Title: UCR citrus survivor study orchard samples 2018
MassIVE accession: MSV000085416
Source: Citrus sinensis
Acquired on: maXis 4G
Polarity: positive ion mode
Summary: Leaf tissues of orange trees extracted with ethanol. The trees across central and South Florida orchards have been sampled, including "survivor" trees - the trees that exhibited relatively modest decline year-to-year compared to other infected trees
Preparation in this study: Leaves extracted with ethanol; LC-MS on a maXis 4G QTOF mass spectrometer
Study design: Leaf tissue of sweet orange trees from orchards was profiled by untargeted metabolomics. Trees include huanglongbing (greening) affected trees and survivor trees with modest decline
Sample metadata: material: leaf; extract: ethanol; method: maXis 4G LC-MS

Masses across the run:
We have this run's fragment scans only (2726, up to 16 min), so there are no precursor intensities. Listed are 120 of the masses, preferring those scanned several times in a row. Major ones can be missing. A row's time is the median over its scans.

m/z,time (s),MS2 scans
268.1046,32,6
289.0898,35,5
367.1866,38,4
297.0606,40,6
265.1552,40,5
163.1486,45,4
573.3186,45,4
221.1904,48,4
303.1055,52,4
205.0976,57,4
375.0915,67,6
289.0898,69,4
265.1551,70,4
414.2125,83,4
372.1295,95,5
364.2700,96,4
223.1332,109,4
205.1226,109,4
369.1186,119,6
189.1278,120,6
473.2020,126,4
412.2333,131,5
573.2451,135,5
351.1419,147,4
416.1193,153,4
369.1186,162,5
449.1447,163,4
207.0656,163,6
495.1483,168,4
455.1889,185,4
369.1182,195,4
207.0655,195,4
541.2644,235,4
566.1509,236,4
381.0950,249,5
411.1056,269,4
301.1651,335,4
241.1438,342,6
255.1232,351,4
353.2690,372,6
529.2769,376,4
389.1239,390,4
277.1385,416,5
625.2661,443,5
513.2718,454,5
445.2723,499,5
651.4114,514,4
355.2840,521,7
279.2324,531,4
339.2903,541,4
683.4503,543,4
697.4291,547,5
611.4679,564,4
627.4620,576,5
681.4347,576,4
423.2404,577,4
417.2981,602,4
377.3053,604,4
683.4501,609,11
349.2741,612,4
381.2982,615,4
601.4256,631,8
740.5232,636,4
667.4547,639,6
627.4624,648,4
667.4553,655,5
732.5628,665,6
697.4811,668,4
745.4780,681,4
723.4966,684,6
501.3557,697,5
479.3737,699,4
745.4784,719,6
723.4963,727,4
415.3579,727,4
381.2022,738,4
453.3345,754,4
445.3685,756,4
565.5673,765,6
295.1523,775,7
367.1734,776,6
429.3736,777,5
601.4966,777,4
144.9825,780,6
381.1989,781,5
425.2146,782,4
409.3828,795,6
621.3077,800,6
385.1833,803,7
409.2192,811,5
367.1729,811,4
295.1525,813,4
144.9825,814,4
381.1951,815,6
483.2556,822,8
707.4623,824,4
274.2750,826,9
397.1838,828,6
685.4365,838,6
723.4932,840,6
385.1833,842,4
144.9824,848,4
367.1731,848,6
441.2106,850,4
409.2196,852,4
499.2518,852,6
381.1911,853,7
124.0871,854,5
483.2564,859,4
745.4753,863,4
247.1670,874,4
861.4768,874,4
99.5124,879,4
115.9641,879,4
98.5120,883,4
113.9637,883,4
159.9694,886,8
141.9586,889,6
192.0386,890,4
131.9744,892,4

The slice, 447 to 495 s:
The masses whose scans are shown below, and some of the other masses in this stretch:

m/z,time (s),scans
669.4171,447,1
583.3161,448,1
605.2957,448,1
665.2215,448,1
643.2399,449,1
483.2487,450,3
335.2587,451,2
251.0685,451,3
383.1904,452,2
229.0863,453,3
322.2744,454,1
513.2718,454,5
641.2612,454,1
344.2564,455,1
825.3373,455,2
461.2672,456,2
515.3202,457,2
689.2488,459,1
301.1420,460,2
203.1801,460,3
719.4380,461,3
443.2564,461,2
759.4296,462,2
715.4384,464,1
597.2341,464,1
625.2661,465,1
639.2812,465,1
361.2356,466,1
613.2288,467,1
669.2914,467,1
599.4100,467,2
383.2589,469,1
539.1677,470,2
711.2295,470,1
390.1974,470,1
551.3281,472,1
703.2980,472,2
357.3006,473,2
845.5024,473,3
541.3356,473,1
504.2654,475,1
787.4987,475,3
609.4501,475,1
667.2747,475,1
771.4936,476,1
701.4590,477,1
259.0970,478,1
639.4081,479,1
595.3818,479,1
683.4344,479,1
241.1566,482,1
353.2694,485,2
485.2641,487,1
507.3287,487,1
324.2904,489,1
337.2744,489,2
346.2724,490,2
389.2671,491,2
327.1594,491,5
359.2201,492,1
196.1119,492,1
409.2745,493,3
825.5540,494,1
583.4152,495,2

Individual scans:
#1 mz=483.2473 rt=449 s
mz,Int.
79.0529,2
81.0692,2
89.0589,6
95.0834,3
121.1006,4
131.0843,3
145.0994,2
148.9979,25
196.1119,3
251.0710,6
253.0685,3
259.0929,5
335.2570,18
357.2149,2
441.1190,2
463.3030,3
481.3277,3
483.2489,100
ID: C23H41NaO7P+; most likely C23H41O7P as [M+Na]+. No structure assigned. A better scan would help confirm this.
Annotated peaks: 483.2489: C23H41NaO7P+ (precursor) | 335.2570: C19H36NaO3+ | 148.9979: C2H7NaO4P+ | 121.1006: C9H13+ | 89.0589: C4H9O2+ | 81.0692: C6H9+
Structure candidates for C23H41O7P [M+Na]+, most likely first: CCC=CCC=CCC=CCCCCCCCC(=O)OCC(O)COP(=O)(O)OCC: 0.31 | something else: 0.69

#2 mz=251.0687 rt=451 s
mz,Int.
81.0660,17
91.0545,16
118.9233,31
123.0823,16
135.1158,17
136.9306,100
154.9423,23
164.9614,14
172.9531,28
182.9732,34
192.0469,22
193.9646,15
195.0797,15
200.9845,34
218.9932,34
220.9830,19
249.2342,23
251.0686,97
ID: The ion is C14H12NaO3+. Another ion of the same compound would help confirm this. Some main peaks are unassigned, so the spectrum may be mixed.

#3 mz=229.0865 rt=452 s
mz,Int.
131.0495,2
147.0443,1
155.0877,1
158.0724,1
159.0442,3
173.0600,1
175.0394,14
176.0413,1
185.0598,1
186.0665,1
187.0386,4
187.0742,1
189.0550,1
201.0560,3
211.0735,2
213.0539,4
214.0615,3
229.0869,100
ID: C14H13O3+; most likely C14H12O3 as [M+H]+. No structure assigned. Likely class: Coumarins and derivatives.
Annotated peaks: 229.0869: C14H13O3+ (precursor) | 189.0550: C11H9O3+ | 187.0386: C11H7O3+ | 185.0598: C12H9O2+ | 175.0394: C10H7O3+ | 173.0600: C11H9O2+ | 159.0442: C10H7O2+ | 147.0443: C9H7O2+ | 131.0495: C9H7O+
Structure candidates for C14H12O3 [M+H]+, most likely first: Seselin, CC1(C)C=Cc2c(ccc3ccc(=O)oc23)O1: 0.19 | Xanthyletin, CC1(C)C=Cc2cc3ccc(=O)oc3cc2O1: 0.11 | something else: 0.70

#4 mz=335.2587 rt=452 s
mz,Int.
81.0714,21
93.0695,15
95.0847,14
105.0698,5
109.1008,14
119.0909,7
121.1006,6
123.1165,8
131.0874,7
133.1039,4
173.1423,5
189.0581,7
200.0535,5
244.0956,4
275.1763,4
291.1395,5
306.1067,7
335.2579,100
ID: The ion is C21H35O3+.

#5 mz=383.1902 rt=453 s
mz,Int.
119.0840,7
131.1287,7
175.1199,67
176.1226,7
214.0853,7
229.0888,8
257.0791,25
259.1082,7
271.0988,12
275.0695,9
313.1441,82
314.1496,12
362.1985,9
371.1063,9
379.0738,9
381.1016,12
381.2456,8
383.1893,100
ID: By mass alone: 131.1287 C5H15N4+.

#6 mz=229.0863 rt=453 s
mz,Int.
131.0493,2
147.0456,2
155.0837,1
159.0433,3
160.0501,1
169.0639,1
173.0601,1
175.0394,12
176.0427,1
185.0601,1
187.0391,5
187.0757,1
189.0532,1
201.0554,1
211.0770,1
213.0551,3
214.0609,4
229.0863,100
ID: C14H13O3+; most likely C14H12O3 as [M+H]+. No structure assigned.
Annotated peaks: 229.0863: C14H13O3+ (precursor) | 213.0551: C13H9O3+ | 201.0554: C12H9O3+ | 187.0757: C12H11O2+ | 187.0391: C11H7O3+ | 185.0601: C12H9O2+ | 175.0394: C10H7O3+ | 173.0601: C11H9O2+ | 159.0433: C10H7O2+ | 131.0493: C9H7O+
Structure candidates for C14H12O3 [M+H]+, most likely first: Seselin, CC1(C)C=Cc2c(ccc3ccc(=O)oc23)O1: 0.19 | Xanthyletin, CC1(C)C=Cc2cc3ccc(=O)oc3cc2O1: 0.11 | something else: 0.70

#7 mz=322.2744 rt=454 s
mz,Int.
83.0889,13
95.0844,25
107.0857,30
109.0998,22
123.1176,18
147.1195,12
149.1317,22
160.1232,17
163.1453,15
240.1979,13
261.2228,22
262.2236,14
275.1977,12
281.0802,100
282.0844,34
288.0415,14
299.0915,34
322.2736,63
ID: The ion is C20H36NO2+. Some main peaks are unassigned, so the spectrum may be mixed.

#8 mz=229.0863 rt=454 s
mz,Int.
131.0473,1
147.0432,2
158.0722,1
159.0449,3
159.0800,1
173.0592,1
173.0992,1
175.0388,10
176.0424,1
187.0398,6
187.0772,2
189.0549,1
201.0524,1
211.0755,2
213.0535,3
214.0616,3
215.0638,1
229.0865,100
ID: C14H13O3+; most likely C14H12O3 as [M+H]+. No structure assigned. Likely class: Coumarins and derivatives.
Annotated peaks: 229.0865: C14H13O3+ (precursor) | 211.0755: C14H11O2+ | 189.0549: C11H9O3+ | 187.0398: C11H7O3+ | 175.0388: C10H7O3+ | 173.0592: C11H9O2+ | 159.0800: C11H11O+ | 159.0449: C10H7O2+
Structure candidates for C14H12O3 [M+H]+, most likely first: Seselin, CC1(C)C=Cc2c(ccc3ccc(=O)oc23)O1: 0.19 | Xanthyletin, CC1(C)C=Cc2cc3ccc(=O)oc3cc2O1: 0.11 | something else: 0.70

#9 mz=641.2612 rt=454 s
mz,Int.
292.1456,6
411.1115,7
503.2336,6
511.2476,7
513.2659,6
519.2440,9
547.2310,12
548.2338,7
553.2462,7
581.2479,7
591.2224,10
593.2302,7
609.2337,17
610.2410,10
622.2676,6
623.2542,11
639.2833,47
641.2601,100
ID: Ion formula probably C35H37N4O8+. Likely class: Tetrapyrroles and derivatives.
Annotated peaks: 641.2601: C35H37N4O8+ (precursor) | 610.2410: C34H34N4O7+• | 609.2337: C34H33N4O7+ | 591.2224: C34H31N4O6+ | 553.2462: C32H33N4O5+ | 547.2310: C30H33N3O7+• | 511.2476: C33H35O5+ | 503.2336: C33H31N2O3+ | 411.1115: C25H17NO5+• | 292.1456: C18H18N3O+

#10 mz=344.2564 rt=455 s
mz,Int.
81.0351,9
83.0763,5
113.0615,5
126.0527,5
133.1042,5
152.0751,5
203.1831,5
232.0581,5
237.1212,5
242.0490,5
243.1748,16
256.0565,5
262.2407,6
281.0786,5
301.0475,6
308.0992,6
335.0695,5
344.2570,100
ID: The ion is C20H35NNaO2+. Another ion of the same compound would help confirm this.

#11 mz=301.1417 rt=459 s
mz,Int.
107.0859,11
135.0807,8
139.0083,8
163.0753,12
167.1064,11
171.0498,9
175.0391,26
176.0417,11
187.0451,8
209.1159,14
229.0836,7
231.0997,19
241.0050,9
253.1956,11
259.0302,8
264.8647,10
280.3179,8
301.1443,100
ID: By mass alone: 135.0807 C9H11O+, 107.0859 C8H11+.

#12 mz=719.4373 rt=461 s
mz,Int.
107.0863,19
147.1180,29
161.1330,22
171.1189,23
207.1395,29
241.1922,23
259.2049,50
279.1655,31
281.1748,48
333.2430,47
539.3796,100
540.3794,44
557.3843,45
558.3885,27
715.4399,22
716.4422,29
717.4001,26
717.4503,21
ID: Ion formula probably C40H63O11+. A better scan would help confirm this.
Annotated peaks: 557.3843: C34H53O6+ | 540.3794: C34H52O5+• | 539.3796: C27H55O10+ | 333.2430: C21H33O3+ | 281.1748: C16H25O4+ | 259.2049: C18H27O+ | 161.1330: C12H17+ | 147.1180: C11H15+ | 107.0863: C8H11+
Structure candidates for C40H62O11 [M+H]+, most likely first: Hebelomic Acid F, CC(=O)OC1OC(C(C)(C)O)CCC1C1CCC2(C)C3=C(CCC12C)C1(C)CC(OC(=O)CC(C)(O)CC(=O)O)C(OC(C)=O)C(C)(C)C1CC3: 0.10 | something else: 0.90

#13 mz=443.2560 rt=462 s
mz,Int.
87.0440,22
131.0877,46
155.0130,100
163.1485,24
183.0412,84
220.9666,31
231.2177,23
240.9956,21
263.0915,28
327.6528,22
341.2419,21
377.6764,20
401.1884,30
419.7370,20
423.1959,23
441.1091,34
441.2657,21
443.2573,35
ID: The ion is C23H40O6P+. Another ion of the same compound would help confirm this. Some main peaks are unassigned, so the spectrum may be mixed.

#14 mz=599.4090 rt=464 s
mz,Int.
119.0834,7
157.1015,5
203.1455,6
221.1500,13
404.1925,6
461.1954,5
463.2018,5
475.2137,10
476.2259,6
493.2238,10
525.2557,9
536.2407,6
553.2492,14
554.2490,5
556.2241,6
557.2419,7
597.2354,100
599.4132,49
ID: Ion formula probably C40H55O4+. A better scan would help confirm this. Some main peaks are unassigned, so the spectrum may be mixed.

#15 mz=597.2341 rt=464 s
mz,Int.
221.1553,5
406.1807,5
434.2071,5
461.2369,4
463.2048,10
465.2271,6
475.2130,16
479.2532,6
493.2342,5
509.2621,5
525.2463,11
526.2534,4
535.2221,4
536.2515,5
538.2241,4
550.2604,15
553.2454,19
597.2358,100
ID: Mass differences fit CO2 to 553.2454.

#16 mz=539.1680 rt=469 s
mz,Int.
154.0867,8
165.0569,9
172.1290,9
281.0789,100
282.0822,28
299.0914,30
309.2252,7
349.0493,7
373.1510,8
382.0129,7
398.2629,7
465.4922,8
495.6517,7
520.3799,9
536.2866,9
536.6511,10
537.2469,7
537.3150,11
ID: The ion is C30H28NaO8+.
Annotated peaks: 299.0914: C17H15O5+ | 281.0789: C15H14NaO4+

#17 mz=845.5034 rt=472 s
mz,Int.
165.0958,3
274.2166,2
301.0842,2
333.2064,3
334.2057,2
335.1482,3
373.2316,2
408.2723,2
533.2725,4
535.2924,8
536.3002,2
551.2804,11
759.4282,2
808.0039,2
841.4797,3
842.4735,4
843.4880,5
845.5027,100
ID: Ion formula probably C45H74NaO13+.

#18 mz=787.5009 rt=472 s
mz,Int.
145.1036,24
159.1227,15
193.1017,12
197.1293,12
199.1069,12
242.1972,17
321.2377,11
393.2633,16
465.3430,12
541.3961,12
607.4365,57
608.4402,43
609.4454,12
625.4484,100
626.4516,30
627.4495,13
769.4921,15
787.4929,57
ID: Mass differences fit H2O to 769.4921, C6H10O5 to 625.4484, C6H12O6 to 607.4365.

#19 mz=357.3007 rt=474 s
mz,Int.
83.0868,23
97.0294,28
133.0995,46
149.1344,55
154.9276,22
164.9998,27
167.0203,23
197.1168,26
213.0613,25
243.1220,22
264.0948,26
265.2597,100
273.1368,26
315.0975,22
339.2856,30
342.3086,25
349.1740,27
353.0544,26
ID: Ion formula probably C21H41O4+.

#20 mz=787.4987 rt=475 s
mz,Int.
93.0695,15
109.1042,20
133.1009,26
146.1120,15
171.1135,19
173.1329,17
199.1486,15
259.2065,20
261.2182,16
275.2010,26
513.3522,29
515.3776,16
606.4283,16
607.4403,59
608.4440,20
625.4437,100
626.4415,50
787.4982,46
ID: Mass differences fit C6H10O5 to 625.4437. By mass alone: 173.1329 C13H17+, 171.1135 C8H15N2O2+, 133.1009 C10H13+, 93.0695 C7H9+.

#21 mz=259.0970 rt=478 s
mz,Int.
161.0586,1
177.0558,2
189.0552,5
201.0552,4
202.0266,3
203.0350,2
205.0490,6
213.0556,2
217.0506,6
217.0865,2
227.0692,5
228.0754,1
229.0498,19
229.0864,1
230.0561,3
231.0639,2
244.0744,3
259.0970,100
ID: The ion is C15H15O4+. Likely class: Coumarins and derivatives.
Annotated peaks: 259.0970: C15H15O4+ (precursor) | 229.0864: C14H13O3+ | 229.0498: C13H9O4+ | 217.0865: C13H13O3+ | 217.0506: C12H9O4+ | 213.0556: C13H9O3+ | 205.0490: C11H9O4+ | 203.0350: C11H7O4+ | 202.0266: C11H6O4+• | 201.0552: C12H9O3+ | 189.0552: C11H9O3+ | 177.0558: C10H9O3+

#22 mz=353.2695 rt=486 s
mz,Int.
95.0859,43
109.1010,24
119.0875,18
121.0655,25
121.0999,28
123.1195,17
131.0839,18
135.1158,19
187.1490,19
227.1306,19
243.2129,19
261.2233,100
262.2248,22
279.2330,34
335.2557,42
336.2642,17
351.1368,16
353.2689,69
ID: The ion is C21H37O4+.

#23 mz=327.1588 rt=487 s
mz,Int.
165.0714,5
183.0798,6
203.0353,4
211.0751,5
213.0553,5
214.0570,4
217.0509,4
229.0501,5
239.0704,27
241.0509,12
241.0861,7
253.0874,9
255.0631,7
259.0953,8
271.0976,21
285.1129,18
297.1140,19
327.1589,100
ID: C20H23O4+; most likely C20H22O4 as [M+H]+. No structure assigned.
Annotated peaks: 327.1589: C20H23O4+ (precursor) | 285.1129: C17H17O4+ | 271.0976: C16H15O4+ | 241.0861: C15H13O3+ | 239.0704: C15H11O3+ | 229.0501: C13H9O4+ | 213.0553: C13H9O3+ | 211.0751: C14H11O2+ | 183.0798: C13H11O+
Structure candidates for C20H22O4 [M+H]+, most likely first: Dentatin, C=CC(C)(C)c1c2c(c(OC)c3ccc(=O)oc13)C=CC(C)(C)O2: 0.29 | C=CC(C)(C)c1c(OC)c2c(c3ccc(=O)oc13)OC(C)(C)C=C2: 0.17 | something else: 0.54

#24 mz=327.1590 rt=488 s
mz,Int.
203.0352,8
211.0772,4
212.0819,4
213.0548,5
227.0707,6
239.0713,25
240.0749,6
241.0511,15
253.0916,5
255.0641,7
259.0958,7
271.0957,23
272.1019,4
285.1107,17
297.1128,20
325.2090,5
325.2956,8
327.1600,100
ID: The ion is C20H23O4+. A better scan would help confirm this.

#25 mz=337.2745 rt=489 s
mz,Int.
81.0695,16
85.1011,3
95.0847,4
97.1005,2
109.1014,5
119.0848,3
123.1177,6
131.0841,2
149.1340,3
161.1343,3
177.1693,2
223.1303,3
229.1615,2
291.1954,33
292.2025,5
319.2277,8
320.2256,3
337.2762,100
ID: By mass alone: 109.1014 C8H13+, 85.1011 C6H13+, 81.0695 C6H9+.

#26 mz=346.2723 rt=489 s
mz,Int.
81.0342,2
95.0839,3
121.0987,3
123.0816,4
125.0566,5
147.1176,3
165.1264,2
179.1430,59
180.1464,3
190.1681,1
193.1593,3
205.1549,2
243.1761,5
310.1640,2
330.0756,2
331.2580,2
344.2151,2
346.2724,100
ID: The ion is C20H37NNaO2+. Another ion of the same compound would help confirm this.
Annotated peaks: 346.2724: C20H37NNaO2+ (precursor) | 193.1593: C13H21O+ | 179.1430: C12H19O+ | 147.1176: C11H15+ | 125.0566: C5H10NaO2+ | 123.0816: C8H11O+

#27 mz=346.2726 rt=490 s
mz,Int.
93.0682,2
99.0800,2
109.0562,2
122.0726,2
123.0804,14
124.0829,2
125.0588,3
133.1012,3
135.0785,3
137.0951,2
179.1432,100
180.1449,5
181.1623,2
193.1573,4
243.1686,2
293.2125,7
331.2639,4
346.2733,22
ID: Ion formula probably C20H37NNaO2+. Another ion of the same compound would help confirm this.
Annotated peaks: 346.2733: C20H37NNaO2+ (precursor) | 179.1432: C12H19O+ | 123.0804: C8H11O+

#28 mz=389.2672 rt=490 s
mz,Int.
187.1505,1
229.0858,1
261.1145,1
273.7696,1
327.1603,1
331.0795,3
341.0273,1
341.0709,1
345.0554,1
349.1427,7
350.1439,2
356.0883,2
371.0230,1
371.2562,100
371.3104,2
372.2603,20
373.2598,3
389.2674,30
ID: C22H38NaO4+; most likely C22H38O4 as [M+Na]+. No structure assigned.
Annotated peaks: 389.2674: C22H38NaO4+ (precursor) | 371.2562: C22H36NaO3+

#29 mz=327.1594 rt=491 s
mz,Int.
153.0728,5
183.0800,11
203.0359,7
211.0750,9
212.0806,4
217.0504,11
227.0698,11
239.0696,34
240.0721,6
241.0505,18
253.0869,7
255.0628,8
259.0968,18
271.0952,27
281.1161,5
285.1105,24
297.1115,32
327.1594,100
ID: C20H23O4+; most likely C20H22O4 as [M+H]+. No structure assigned.
Annotated peaks: 327.1594: C20H23O4+ (precursor) | 297.1115: C18H17O4+ | 259.0968: C15H15O4+ | 253.0869: C16H13O3+ | 241.0505: C14H9O4+ | 239.0696: C15H11O3+ | 227.0698: C14H11O3+ | 217.0504: C12H9O4+ | 211.0750: C14H11O2+ | 183.0800: C13H11O+
Structure candidates for C20H22O4 [M+H]+, most likely first: Dentatin, C=CC(C)(C)c1c2c(c(OC)c3ccc(=O)oc13)C=CC(C)(C)O2: 0.29 | C=CC(C)(C)c1c(OC)c2c(c3ccc(=O)oc13)OC(C)(C)C=C2: 0.17 | something else: 0.54

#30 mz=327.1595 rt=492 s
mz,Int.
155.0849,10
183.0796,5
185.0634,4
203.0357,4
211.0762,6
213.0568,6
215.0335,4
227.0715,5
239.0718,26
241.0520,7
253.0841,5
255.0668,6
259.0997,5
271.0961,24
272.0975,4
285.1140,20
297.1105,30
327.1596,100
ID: Ion formula probably C20H23O4+. A better scan would help confirm this.

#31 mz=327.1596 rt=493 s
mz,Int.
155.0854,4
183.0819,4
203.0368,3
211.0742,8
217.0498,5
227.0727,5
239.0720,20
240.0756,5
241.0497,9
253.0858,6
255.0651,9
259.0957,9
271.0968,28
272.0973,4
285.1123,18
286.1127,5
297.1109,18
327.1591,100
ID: C20H23O4+; most likely C20H22O4 as [M+H]+. No structure assigned.

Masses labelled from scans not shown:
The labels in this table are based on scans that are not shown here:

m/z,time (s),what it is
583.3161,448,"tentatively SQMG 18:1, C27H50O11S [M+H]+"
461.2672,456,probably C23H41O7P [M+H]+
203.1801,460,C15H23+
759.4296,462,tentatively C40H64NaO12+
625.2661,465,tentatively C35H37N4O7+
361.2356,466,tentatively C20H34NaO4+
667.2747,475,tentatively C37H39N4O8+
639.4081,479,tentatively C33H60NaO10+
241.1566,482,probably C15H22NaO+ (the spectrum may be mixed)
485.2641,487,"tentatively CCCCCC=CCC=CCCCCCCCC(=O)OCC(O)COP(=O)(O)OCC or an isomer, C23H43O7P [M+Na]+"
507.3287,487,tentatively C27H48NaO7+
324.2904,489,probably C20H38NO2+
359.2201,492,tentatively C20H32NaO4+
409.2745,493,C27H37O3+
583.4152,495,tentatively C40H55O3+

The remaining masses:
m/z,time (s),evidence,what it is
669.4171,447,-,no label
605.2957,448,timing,probably [M+Na]+ of the molecule that gives 583.3161 (tentatively SQMG 18:1)
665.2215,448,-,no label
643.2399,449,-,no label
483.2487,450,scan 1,probably C23H41O7P [M+Na]+
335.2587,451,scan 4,probably C21H35O3+
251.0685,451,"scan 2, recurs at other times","probably C14H12NaO3+ (the spectrum may be mixed) (perhaps background, or a peak's tail)"
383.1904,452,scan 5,no label
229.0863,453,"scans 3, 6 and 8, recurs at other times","probably C14H12O3 [M+H]+ (perhaps background, or a peak's tail)"
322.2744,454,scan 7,probably C20H36NO2+ (the spectrum may be mixed)
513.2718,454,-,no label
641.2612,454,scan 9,tentatively C35H37N4O8+
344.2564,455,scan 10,probably C20H35NNaO2+
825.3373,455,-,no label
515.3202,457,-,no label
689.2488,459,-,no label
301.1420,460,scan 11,no label
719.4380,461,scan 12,tentatively C40H63O11+
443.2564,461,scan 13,probably C23H40O6P+ (the spectrum may be mixed)
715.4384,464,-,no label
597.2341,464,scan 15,no label
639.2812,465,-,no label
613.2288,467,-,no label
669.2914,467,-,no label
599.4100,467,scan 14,tentatively C40H55O4+ (the spectrum may be mixed)
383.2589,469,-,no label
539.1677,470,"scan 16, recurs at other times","C30H28NaO8+ (perhaps background, or a peak's tail)"
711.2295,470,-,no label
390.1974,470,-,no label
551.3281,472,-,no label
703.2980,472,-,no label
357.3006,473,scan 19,tentatively C21H41O4+
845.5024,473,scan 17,tentatively C45H74NaO13+
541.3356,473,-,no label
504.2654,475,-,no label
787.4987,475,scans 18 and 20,no label
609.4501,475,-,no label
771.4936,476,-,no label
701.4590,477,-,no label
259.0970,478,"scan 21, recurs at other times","C15H15O4+ (perhaps background, or a peak's tail)"
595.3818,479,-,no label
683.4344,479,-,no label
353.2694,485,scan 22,probably C21H37O4+
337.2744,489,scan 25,no label
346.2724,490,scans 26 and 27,probably C20H37NNaO2+
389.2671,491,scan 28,probably C22H38O4 [M+Na]+
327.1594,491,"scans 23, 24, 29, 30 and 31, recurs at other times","probably C20H22O4 [M+H]+ (perhaps background, or a peak's tail)"
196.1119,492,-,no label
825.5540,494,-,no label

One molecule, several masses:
- At 448 s, 2 masses probably come from one molecule, tentatively SQMG 18:1 (C27H50O11S): 583.3161 [M+H]+ and 605.2957 [M+Na]+.